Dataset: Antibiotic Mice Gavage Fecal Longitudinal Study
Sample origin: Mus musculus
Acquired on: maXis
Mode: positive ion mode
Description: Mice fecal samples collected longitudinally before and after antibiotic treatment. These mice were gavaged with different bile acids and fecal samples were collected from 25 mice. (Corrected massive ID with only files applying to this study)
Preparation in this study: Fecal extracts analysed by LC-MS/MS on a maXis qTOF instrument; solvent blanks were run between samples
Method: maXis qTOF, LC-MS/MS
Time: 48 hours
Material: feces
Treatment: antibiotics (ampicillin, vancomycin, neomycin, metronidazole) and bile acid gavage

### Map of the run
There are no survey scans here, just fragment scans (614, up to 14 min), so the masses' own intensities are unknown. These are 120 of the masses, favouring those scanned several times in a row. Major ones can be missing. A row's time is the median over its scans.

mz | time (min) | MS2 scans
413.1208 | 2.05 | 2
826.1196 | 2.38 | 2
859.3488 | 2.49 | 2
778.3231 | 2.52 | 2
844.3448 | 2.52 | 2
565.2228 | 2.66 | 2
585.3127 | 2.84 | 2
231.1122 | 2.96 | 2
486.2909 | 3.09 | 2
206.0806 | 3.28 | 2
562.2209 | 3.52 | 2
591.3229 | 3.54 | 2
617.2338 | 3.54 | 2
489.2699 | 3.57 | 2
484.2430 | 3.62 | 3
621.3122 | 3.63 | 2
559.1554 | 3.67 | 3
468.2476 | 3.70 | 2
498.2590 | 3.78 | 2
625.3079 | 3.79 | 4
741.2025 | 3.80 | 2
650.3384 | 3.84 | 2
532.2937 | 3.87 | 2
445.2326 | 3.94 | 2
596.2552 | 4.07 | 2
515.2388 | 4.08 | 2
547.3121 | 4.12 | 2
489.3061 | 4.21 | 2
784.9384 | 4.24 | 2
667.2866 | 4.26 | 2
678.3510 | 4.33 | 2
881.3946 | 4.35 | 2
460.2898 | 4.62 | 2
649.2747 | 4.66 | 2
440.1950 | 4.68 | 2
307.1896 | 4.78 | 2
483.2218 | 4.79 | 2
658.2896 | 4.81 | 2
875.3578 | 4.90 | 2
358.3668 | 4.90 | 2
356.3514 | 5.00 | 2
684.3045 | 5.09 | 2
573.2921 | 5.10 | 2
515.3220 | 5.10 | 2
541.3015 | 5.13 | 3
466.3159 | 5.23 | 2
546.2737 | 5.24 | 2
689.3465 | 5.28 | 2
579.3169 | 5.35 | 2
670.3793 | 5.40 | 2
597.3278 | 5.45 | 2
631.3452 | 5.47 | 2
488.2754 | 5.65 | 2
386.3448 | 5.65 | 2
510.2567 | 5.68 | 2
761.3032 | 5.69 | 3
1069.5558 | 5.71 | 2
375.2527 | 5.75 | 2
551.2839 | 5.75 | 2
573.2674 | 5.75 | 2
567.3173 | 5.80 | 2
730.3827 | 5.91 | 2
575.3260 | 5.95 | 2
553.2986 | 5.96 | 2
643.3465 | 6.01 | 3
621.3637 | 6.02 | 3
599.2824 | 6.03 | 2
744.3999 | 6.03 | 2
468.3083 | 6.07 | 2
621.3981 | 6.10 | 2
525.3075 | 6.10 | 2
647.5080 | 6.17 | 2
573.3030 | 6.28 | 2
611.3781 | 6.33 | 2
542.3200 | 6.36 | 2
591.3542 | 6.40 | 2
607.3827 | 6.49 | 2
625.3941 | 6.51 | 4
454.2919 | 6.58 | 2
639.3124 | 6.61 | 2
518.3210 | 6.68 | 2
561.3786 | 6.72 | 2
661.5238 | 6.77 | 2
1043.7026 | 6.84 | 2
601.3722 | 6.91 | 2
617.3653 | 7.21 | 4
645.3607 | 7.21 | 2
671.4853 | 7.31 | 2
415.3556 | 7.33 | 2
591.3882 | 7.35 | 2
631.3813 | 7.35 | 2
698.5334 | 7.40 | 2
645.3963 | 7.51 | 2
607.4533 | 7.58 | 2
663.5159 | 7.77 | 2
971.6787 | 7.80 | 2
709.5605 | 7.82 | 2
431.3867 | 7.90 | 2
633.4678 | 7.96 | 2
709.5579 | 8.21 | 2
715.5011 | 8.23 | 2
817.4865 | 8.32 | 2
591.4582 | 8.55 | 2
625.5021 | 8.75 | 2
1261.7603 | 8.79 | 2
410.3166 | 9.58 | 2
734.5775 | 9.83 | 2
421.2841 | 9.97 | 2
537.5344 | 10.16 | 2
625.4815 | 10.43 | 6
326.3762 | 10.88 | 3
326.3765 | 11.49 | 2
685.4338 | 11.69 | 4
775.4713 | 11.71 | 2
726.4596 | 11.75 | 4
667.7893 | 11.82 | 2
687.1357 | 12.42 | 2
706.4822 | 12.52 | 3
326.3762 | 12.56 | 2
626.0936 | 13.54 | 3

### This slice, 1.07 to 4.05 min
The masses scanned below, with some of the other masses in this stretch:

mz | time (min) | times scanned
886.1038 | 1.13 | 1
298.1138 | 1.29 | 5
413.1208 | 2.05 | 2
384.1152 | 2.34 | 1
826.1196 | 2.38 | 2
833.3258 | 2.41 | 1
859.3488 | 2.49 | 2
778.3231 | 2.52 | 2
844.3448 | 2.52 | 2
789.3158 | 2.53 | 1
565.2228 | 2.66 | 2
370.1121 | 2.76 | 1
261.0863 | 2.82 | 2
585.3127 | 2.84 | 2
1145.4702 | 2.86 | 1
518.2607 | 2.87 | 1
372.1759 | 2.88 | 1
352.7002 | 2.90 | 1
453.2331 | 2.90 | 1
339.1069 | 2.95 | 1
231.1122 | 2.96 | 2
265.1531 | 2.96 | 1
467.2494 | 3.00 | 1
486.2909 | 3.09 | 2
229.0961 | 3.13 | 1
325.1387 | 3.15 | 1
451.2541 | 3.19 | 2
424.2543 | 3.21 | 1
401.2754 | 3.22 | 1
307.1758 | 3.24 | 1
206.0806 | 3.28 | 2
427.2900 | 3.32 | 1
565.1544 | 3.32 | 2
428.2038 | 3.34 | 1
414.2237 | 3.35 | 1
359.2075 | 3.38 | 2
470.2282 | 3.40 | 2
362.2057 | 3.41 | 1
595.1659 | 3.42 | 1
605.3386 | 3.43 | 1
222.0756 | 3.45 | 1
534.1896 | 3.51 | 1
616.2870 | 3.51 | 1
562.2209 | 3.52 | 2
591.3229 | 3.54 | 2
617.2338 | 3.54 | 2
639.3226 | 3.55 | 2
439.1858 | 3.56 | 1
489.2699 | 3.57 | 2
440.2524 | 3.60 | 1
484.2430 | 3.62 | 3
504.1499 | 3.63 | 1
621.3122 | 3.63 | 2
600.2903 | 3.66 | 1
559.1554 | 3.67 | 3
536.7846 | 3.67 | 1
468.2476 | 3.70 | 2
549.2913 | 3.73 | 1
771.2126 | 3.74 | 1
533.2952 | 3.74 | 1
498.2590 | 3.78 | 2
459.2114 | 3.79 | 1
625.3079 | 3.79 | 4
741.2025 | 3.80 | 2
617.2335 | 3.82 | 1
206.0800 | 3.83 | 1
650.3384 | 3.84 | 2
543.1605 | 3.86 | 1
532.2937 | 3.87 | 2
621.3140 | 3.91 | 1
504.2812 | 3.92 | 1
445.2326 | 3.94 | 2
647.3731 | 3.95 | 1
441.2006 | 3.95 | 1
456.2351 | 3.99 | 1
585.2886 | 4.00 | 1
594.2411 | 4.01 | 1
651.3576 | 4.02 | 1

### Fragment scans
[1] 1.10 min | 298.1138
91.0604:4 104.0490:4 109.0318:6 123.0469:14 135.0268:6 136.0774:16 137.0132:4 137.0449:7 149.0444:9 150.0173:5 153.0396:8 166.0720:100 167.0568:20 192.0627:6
The ion is C11H16N5O5+. Likely class: Purine nucleosides.
Peaks: 104.0490 = C7H6N+ | 153.0396 = C5H5N4O2+ | 166.0720 = C6H8N5O+ | 167.0568 = C6H7N4O2+

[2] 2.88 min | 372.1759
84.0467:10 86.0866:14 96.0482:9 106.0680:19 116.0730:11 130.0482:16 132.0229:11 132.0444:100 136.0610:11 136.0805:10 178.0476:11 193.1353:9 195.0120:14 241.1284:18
No annotation.

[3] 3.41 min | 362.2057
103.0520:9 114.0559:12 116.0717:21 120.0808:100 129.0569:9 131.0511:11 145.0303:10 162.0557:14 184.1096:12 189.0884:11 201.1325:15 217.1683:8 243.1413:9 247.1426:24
Likely formula C19H27N3O4 ([M+H]+, ion C19H28N3O4+). This scan alone may not settle the call.
Possible structures for C19H27N3O4 [M+H]+ (probability): 0.19 Phe-Val-Pro, CC(C)C(NC(=O)C(N)Cc1ccccc1)C(=O)N1CCCC1C(=O)O | 0.10 Val-Phe-Pro, CC(C)C(N)C(=O)NC(Cc1ccccc1)C(=O)N1CCCC1C(=O)O | 0.71 something else
Peaks: 120.0808 = C8H10N+ | 189.0884 = C10H11N3O+• | 217.1683 = C14H21N2+ | 247.1426 = C14H19N2O2+

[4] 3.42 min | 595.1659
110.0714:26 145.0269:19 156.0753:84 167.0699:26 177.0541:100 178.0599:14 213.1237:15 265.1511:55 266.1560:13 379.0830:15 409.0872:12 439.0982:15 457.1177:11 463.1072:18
Best ion formula, uncertain: C27H31O15+. This scan alone may not settle the call. Some main peaks are unassigned, so the spectrum may be mixed.

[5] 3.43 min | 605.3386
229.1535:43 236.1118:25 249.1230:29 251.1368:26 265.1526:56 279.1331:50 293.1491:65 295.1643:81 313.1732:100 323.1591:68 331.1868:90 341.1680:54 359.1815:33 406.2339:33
Likely formula C27H48N4O11 ([M+H]+, ion C27H49N4O11+). Likely class: Carboxylic acids and derivatives.
Peaks: 229.1535 = C11H21N2O3+ | 236.1118 = C9H18NO6+ | 249.1230 = C13H17N2O3+ | 251.1368 = C13H19N2O3+ | 265.1526 = C14H21N2O3+ | 279.1331 = C14H19N2O4+ | 293.1491 = C15H21N2O4+ | 295.1643 = C15H23N2O4+ | 313.1732 = C15H25N2O5+ | 323.1591 = C16H23N2O5+ | 331.1868 = C15H27N2O6+ | 359.1815 = C16H27N2O7+ | 406.2339 = C23H34O6+•

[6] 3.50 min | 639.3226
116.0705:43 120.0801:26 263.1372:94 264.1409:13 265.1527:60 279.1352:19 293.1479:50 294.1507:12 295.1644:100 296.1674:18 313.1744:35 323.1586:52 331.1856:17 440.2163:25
Best ion formula, uncertain: C30H47N4O11+.
Possible structures for C30H46N4O11 [M+H]+ (probability): 0.14 CC(C)CC(NC(=O)C(NCC(=O)C(O)C(O)C(O)CO)C(C)O)C(=O)NC(Cc1ccccc1)C(=O)N1CCCC1C(=O)O (in silico) | 0.86 something else
Peaks: 116.0705 = C5H10NO2+ | 120.0801 = C8H10N+ | 263.1372 = C14H19N2O3+ | 265.1527 = C14H21N2O3+ | 279.1352 = C17H17N3O+• | 293.1479 = C15H21N2O4+ | 295.1644 = C15H23N2O4+ | 313.1744 = C15H25N2O5+ | 323.1586 = C16H23N2O5+ | 331.1856 = C15H27N2O6+

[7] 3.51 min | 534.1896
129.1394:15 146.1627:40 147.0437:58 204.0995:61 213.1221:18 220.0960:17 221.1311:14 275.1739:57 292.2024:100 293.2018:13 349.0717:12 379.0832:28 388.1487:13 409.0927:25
Likely formula C25H31N3O8S ([M+H]+, ion C25H32N3O8S+). This scan alone may not settle the call.
Possible structures for C25H31N3O8S [M+H]+ (probability): 0.10 O=C(C=Cc1ccc(O)cc1)NCCCCNCCCNC(=O)C=Cc1ccc(O)c(OS(=O)(=O)O)c1 (in silico) | 0.04 O=C(C=Cc1ccc(O)cc1)NCCCCNCCCNC(=O)C=Cc1ccc(OS(=O)(=O)O)c(O)c1 (in silico) | 0.86 something else
Peaks: 147.0437 = C9H7O2+ | 213.1221 = C10H17N2O3+ | 220.0960 = C12H14NO3+ | 275.1739 = C16H23N2O2+ | 293.2018 = C20H25N2+ | 379.0832 = C18H19O7S+

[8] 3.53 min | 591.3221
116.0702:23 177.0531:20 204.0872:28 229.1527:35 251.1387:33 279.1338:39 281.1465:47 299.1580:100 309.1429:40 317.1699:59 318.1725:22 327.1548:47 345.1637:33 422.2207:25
Likely formula C26H46N4O11 ([M+H]+, ion C26H47N4O11+).
Peaks: 116.0702 = C5H10NO2+ | 204.0872 = C8H14NO5+ | 229.1527 = C11H21N2O3+ | 251.1387 = C13H19N2O3+ | 279.1338 = C14H19N2O4+ | 299.1580 = C14H23N2O5+ | 309.1429 = C15H21N2O5+ | 317.1699 = C14H25N2O6+ | 327.1548 = C15H23N2O6+ | 345.1637 = C15H25N2O7+

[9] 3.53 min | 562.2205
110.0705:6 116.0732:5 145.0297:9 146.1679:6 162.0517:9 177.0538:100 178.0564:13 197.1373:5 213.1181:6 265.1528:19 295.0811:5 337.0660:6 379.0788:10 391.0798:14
Likely formula C27H35N3O8S ([M+H]+, ion C27H36N3O8S+). Likely class: Cinnamic acids and derivatives. This scan alone may not settle the call.
Possible structures for C27H35N3O8S [M+H]+ (probability): 0.12 COc1cc(C=CC(=O)NCCCCNC(=O)CC(SCC(N)C(=O)O)c2ccc(O)c(OC)c2)ccc1O (in silico) | 0.88 something else
Peaks: 110.0705 = C5H8N3+ | 177.0538 = C10H9O3+ | 265.1528 = C14H21N2O3+ | 295.0811 = C14H15O7+ | 337.0660 = C14H13N2O8+ | 391.0798 = C17H17N3O6S+•

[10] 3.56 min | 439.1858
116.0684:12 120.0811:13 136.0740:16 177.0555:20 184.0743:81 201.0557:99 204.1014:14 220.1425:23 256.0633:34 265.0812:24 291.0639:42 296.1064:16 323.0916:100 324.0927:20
By mass alone: 120.0811 C8H10N+.

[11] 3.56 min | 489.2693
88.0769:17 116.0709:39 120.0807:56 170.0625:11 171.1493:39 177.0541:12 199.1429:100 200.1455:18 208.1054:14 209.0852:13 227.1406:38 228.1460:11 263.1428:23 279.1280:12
Best ion formula, uncertain: C25H37N4O6+.
Peaks: 116.0709 = C5H10NO2+ | 120.0807 = C8H10N+ | 171.1493 = C9H19N2O+ | 177.0541 = C10H9O3+ | 199.1429 = C10H19N2O2+ | 227.1406 = C14H17N3+• | 263.1428 = C19H19O+ | 279.1280 = C9H19N4O6+

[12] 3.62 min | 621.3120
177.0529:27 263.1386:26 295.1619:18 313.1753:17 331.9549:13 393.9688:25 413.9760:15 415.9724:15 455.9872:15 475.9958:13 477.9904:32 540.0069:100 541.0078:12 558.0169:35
Best ion formula, uncertain: C30H45N4O10+. This ion alone may not settle the call. Some main peaks are unassigned, so the spectrum may be mixed.

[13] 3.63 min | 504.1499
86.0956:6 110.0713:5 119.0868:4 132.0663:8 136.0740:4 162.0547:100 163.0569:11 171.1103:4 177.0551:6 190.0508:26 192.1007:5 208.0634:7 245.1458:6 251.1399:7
Best ion formula, uncertain: C24H26NO11+. This scan alone may not settle the call.
Peaks: 86.0956 = C5H12N+ | 162.0547 = C9H8NO2+ | 177.0551 = C10H9O3+ | 192.1007 = C11H14NO2+

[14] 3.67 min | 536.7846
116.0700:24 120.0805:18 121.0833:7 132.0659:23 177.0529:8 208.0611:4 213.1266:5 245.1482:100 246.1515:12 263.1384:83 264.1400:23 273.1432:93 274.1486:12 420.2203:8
By mass alone: 132.0659 C5H10NO3+, 120.0805 C8H10N+, 116.0700 C5H10NO2+. Commonly read as 120.0805 (phenylalanine immonium), though other structures fit.

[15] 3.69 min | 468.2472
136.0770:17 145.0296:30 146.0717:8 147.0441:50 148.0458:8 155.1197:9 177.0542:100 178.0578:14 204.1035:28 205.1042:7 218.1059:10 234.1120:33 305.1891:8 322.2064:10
[M+H]+ of C26H33N3O5; a weak lead is COc1cc(C=CC(=O)NCCCCNCCCNC(=O)C=Cc2ccc(O)cc2)ccc1O or something close to it.
Possible structures for C26H33N3O5 [M+H]+ (probability): 0.06 COc1cc(C=CC(=O)NCCCCNCCCNC(=O)C=Cc2ccc(O)cc2)ccc1O | 0.05 COc1cc(C=CC(=O)NCCCNCCCCNC(=O)C=Cc2ccc(O)cc2)ccc1O | 0.04 COc1cc(C=CC(=O)N(CCCCN)CCCNC(=O)C=Cc2ccc(O)cc2)ccc1O | 0.04 COc1cc(C=CC(=O)N(CCCN)CCCCNC(=O)C=Cc2ccc(O)cc2)ccc1O | 0.03 COc1cc(C=CC(=O)NCCCN(CCCCN)C(=O)C=Cc2ccc(O)cc2)ccc1O | 0.78 something else
Peaks: 146.0717 = C8H8N3+ | 147.0441 = C9H7O2+ | 177.0542 = C10H9O3+ | 234.1120 = C13H16NO3+ | 305.1891 = C22H25O+

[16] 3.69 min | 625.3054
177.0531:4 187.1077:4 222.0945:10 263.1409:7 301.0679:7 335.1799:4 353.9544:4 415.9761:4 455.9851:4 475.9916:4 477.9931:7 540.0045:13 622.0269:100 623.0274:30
Likely formula C29H44N4O11 ([M+H]+, ion C29H45N4O11+). Some main peaks are unassigned, so the spectrum may be mixed.

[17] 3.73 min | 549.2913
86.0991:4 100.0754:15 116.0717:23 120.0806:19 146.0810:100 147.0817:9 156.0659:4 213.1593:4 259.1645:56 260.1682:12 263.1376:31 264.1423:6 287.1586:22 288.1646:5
Best ion formula, uncertain: C27H41N4O8+.
Peaks: 100.0754 = C5H10NO+ | 120.0806 = C8H10N+ | 146.0810 = C6H12NO3+ | 156.0659 = C7H10NO3+ | 213.1593 = C11H21N2O2+ | 259.1645 = C12H23N2O4+ | 263.1376 = C14H19N2O3+ | 287.1586 = C13H23N2O5+

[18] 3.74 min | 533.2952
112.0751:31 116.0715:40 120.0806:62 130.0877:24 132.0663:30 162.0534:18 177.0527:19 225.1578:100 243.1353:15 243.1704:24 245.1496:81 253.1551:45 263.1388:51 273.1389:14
Likely formula C27H40N4O7 ([M+H]+, ion C27H41N4O7+).
Peaks: 112.0751 = C6H10NO+ | 120.0806 = C8H10N+ | 162.0534 = C7H6N4O+• | 177.0527 = C8H7N3O2+• | 225.1578 = C12H21N2O2+ | 243.1353 = C14H17N3O+• | 243.1704 = C12H23N2O3+ | 245.1496 = C11H21N2O4+ | 253.1551 = C13H21N2O3+ | 263.1388 = C14H19N2O3+

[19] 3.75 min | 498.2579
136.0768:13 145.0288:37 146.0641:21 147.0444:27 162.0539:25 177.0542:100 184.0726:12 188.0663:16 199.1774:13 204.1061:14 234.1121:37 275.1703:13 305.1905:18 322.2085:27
[M+H]+ of C27H35N3O6; a weak lead is Di-feruloyl-spermidine, COc1cc(C=CC(=O)NCCCCNCCCNC(=O)C=Cc2ccc(O)c(OC)c2)ccc1O or something close to it.
Possible structures for C27H35N3O6 [M+H]+ (probability): 0.38 Di-feruloyl-spermidine, COc1cc(C=CC(=O)NCCCCNCCCNC(=O)C=Cc2ccc(O)c(OC)c2)ccc1O | 0.07 COc1cc(C=CC(=O)NCCCCN(CCCN)C(=O)C=Cc2ccc(O)c(OC)c2)ccc1O | 0.05 COc1cc(C=CC(=O)NCCCN(CCCCN)C(=O)C=Cc2ccc(O)c(OC)c2)ccc1O | 0.50 something else
Peaks: 145.0288 = C9H5O2+ | 147.0444 = C9H7O2+ | 162.0539 = C9H8NO2+ | 177.0542 = C10H9O3+ | 188.0663 = C6H10N3O4+ | 234.1121 = C13H16NO3+ | 305.1905 = C22H25O+

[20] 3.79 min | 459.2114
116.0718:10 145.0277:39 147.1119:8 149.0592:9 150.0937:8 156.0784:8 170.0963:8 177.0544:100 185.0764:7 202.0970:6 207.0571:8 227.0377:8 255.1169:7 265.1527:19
Best ion formula, uncertain: C24H31N2O7+.
Peaks: 145.0277 = C9H5O2+ | 147.1119 = C6H15N2O2+ | 149.0592 = C9H9O2+ | 170.0963 = C12H12N+ | 177.0544 = C10H9O3+ | 185.0764 = C4H13N2O6+ | 255.1169 = C8H19N2O7+ | 265.1527 = C14H21N2O3+

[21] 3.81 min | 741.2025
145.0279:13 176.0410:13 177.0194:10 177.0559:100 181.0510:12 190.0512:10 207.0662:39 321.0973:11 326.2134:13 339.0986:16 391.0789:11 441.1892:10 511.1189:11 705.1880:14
Best ion formula, uncertain: C36H37O17+. This scan alone may not settle the call.

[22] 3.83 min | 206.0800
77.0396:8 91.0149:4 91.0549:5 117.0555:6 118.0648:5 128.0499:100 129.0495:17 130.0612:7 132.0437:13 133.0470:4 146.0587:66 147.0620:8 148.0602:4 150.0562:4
Tentatively Methyl oxindole-3-acetate, COC(=O)CC1C(=O)Nc2ccccc21 (C11H11NO3, [M+H]+). Likely class: Indoles and derivatives.
Possible structures for C11H11NO3 [M+H]+ (probability): 0.67 Methyl oxindole-3-acetate, COC(=O)CC1C(=O)Nc2ccccc21 | 0.04 2-(4-oxo-2,3-dihydro-1H-quinolin-2-yl)acetic acid, O=C(O)CC1CC(=O)c2ccccc2N1 | 0.29 something else
Peaks: 91.0549 = C7H7+ | 118.0648 = C8H8N+ loss of C3H4O3 | 128.0499 = C9H6N+ loss of C2H6O3 | 132.0437 = C8H6NO+ loss of C3H6O2 | 146.0587 = C9H8NO+ loss of C2H4O2

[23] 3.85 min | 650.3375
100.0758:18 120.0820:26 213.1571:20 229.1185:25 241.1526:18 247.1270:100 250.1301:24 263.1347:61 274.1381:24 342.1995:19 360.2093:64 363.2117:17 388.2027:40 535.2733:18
Likely formula C31H47N5O10 ([M+H]+, ion C31H48N5O10+).
Peaks: 100.0758 = C5H10NO+ | 229.1185 = C10H17N2O4+ | 250.1301 = C11H16N5O2+ | 263.1347 = C9H19N4O5+ | 274.1381 = C11H20N3O5+ | 360.2093 = C11H30N5O8+ | 388.2027 = C12H30N5O9+ | 535.2733 = C26H39N4O8+

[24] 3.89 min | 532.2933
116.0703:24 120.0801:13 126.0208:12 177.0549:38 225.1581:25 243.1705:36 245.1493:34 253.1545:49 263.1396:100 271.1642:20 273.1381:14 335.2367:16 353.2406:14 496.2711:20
Best ion formula, uncertain: C26H46NO8S+. This scan alone may not settle the call.

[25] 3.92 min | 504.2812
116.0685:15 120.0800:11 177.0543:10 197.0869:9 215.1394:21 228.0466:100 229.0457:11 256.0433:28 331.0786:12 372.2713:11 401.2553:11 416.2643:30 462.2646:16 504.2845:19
Best ion formula, uncertain: C25H38N5O6+. This spectrum alone may not be enough to confirm it.
Peaks: 120.0800 = C8H10N+ | 177.0543 = C10H9O3+ | 197.0869 = C4H13N4O5+ | 215.1394 = C10H19N2O3+ | 229.0457 = C8H9N2O6+ | 256.0433 = C8H8N4O6+• | 331.0786 = C15H13N3O6+• | 416.2643 = C22H34N5O3+ loss of C3H4O3 | 504.2845 = C25H38N5O6+ precursor

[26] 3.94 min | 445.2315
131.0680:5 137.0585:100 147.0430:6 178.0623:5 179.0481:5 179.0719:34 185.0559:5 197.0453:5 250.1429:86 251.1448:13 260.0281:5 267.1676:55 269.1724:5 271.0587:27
Tentatively JBIR-94, COc1cc(CCC(=O)NCCCCNC(=O)CCc2ccc(O)c(OC)c2)ccc1O (C24H32N2O6, [M+H]+). Likely class: Phenols.
Possible structures for C24H32N2O6 [M+H]+ (probability): 0.57 JBIR-94, COc1cc(CCC(=O)NCCCCNC(=O)CCc2ccc(O)c(OC)c2)ccc1O | 0.03 COc1ccc(CCC(=O)NCCCCNC(=O)CCc2ccc(OC)c(O)c2)cc1O (in silico) | 0.40 something else
Peaks: 137.0585 = C8H9O2+ | 147.0430 = C9H7O2+ | 179.0481 = C13H7O+ | 179.0719 = C13H9N+• | 185.0559 = C7H9N2O4+ | 250.1429 = C14H20NO3+ | 271.0587 = C15H11O5+

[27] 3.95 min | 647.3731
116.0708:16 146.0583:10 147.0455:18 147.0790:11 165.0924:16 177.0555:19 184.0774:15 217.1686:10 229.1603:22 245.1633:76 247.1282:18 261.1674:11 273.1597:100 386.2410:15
By mass alone: 116.0708 C5H10NO2+.

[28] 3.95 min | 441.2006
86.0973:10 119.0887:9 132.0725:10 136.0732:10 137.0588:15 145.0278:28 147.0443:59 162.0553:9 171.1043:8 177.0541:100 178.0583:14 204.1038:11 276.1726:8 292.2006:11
[M+H]+ of C24H28N2O6; a weak lead is Diferuloyl putrescine, COc1cc(C=CC(=O)NCCCCNC(=O)C=Cc2ccc(O)c(OC)c2)ccc1O or something close to it.
Possible structures for C24H28N2O6 [M+H]+ (probability): 0.44 Diferuloyl putrescine, COc1cc(C=CC(=O)NCCCCNC(=O)C=Cc2ccc(O)c(OC)c2)ccc1O | 0.56 something else
Peaks: 137.0588 = C8H9O2+ | 145.0278 = C9H5O2+ | 147.0443 = C9H7O2+ | 162.0553 = C9H8NO2+ | 177.0541 = C10H9O3+ | 276.1726 = C20H22N+

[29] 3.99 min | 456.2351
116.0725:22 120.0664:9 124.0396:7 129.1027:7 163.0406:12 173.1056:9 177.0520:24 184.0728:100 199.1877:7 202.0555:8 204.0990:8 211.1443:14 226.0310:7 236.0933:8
Likely formula C19H38NO9P ([M+H]+, ion C19H39NO9P+). This scan alone may not settle the call.
Possible structures for C19H38NO9P [M+H]+ (probability): 0.08 CCCCCC(=O)OC(COC(=O)CCCCO)COP(=O)([O-])OCC[N+](C)(C)C (in silico) | 0.03 CCOC(=O)CCCCCCCC(=O)OC(CO)COP(=O)([O-])OCC[N+](C)(C)C (in silico) | 0.89 something else
Peaks: 124.0396 = C6H6NO2+ | 184.0728 = C5H15NO4P+ | 211.1443 = C9H24O3P+

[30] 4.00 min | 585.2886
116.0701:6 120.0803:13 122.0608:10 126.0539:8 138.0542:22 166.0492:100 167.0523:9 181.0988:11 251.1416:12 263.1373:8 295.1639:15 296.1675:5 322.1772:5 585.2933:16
By mass alone: 120.0803 C8H10N+, 116.0701 C5H10NO2+.

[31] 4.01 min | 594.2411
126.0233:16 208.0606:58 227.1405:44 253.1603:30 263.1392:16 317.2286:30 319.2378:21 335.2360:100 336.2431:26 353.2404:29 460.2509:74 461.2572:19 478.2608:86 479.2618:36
Likely formula C26H43NO10S2 ([M+H]+, ion C26H44NO10S2+). Likely class: Steroids and steroid derivatives.
Peaks: 208.0606 = C10H10NO4+ | 253.1603 = C15H25OS+ | 317.2286 = C21H33S+ | 335.2360 = C24H31O+ | 336.2431 = C24H32O+• | 478.2608 = C22H40NO10+

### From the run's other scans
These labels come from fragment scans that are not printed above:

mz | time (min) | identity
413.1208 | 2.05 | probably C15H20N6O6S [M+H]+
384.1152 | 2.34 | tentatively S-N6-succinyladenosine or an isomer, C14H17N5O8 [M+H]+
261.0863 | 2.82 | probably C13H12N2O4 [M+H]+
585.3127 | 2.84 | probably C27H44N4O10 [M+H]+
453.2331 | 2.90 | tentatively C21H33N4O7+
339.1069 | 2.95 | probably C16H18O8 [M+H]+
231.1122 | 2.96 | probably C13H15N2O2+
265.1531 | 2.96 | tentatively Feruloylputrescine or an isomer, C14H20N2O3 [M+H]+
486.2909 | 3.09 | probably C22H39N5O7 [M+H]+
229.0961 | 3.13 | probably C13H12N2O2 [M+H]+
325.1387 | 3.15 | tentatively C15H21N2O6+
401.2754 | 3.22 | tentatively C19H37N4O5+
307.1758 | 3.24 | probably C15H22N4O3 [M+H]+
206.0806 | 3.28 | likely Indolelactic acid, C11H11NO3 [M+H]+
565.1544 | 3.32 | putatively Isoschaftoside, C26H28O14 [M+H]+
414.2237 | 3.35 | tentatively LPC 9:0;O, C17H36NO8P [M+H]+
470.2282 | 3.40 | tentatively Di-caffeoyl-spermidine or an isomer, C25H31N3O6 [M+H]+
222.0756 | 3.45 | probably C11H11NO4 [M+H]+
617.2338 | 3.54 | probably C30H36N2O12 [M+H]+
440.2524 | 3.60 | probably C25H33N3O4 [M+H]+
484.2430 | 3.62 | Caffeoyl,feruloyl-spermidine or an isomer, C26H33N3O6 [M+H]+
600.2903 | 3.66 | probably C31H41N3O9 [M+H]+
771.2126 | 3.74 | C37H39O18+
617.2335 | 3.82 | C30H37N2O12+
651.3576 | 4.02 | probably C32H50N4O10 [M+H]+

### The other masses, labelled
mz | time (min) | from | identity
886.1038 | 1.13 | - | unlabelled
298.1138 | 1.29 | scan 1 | C11H16N5O5+
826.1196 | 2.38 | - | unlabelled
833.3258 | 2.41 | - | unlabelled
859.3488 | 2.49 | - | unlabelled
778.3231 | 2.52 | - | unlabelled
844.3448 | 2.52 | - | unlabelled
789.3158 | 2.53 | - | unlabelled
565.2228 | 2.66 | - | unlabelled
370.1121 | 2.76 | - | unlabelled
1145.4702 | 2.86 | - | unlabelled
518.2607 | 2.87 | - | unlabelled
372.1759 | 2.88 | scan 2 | unlabelled
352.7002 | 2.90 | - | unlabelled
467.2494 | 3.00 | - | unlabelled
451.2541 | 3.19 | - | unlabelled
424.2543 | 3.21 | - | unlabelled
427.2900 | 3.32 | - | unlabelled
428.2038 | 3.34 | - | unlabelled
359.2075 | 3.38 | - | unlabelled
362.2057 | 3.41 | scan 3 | probably C19H27N3O4 [M+H]+
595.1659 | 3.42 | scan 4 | tentatively C27H31O15+ (the spectrum may be mixed)
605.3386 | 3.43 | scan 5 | probably C27H48N4O11 [M+H]+
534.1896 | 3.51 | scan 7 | probably C25H31N3O8S [M+H]+
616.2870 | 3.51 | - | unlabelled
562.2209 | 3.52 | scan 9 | probably C27H35N3O8S [M+H]+
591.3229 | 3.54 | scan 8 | probably C26H46N4O11 [M+H]+
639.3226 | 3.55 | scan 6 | tentatively C30H47N4O11+
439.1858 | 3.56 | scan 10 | unlabelled
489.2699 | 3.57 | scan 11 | tentatively C25H37N4O6+
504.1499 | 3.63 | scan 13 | tentatively C24H26NO11+
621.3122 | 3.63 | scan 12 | tentatively C30H45N4O10+ (the spectrum may be mixed)
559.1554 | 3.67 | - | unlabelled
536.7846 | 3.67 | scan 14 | unlabelled
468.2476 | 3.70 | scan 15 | tentatively COc1cc(C=CC(=O)NCCCCNCCCNC(=O)C=Cc2ccc(O)cc2)ccc1O or an isomer, C26H33N3O5 [M+H]+
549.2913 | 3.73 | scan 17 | tentatively C27H41N4O8+
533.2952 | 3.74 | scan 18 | probably C27H40N4O7 [M+H]+
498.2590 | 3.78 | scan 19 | tentatively Di-feruloyl-spermidine or an isomer, C27H35N3O6 [M+H]+
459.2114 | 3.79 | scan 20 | tentatively C24H31N2O7+
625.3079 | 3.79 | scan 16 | probably C29H44N4O11 [M+H]+ (the spectrum may be mixed)
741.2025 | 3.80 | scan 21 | tentatively C36H37O17+
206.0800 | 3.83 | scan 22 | tentatively Methyl oxindole-3-acetate, C11H11NO3 [M+H]+
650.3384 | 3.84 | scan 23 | probably C31H47N5O10 [M+H]+
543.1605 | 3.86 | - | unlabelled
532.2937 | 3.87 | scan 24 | tentatively C26H46NO8S+
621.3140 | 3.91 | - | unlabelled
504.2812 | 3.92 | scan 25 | tentatively C25H38N5O6+
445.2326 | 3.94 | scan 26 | tentatively JBIR-94, C24H32N2O6 [M+H]+
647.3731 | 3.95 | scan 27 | unlabelled
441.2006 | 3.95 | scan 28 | tentatively Diferuloyl putrescine or an isomer, C24H28N2O6 [M+H]+
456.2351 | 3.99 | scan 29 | probably C19H38NO9P [M+H]+
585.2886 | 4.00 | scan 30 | unlabelled
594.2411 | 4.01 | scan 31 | probably C26H43NO10S2 [M+H]+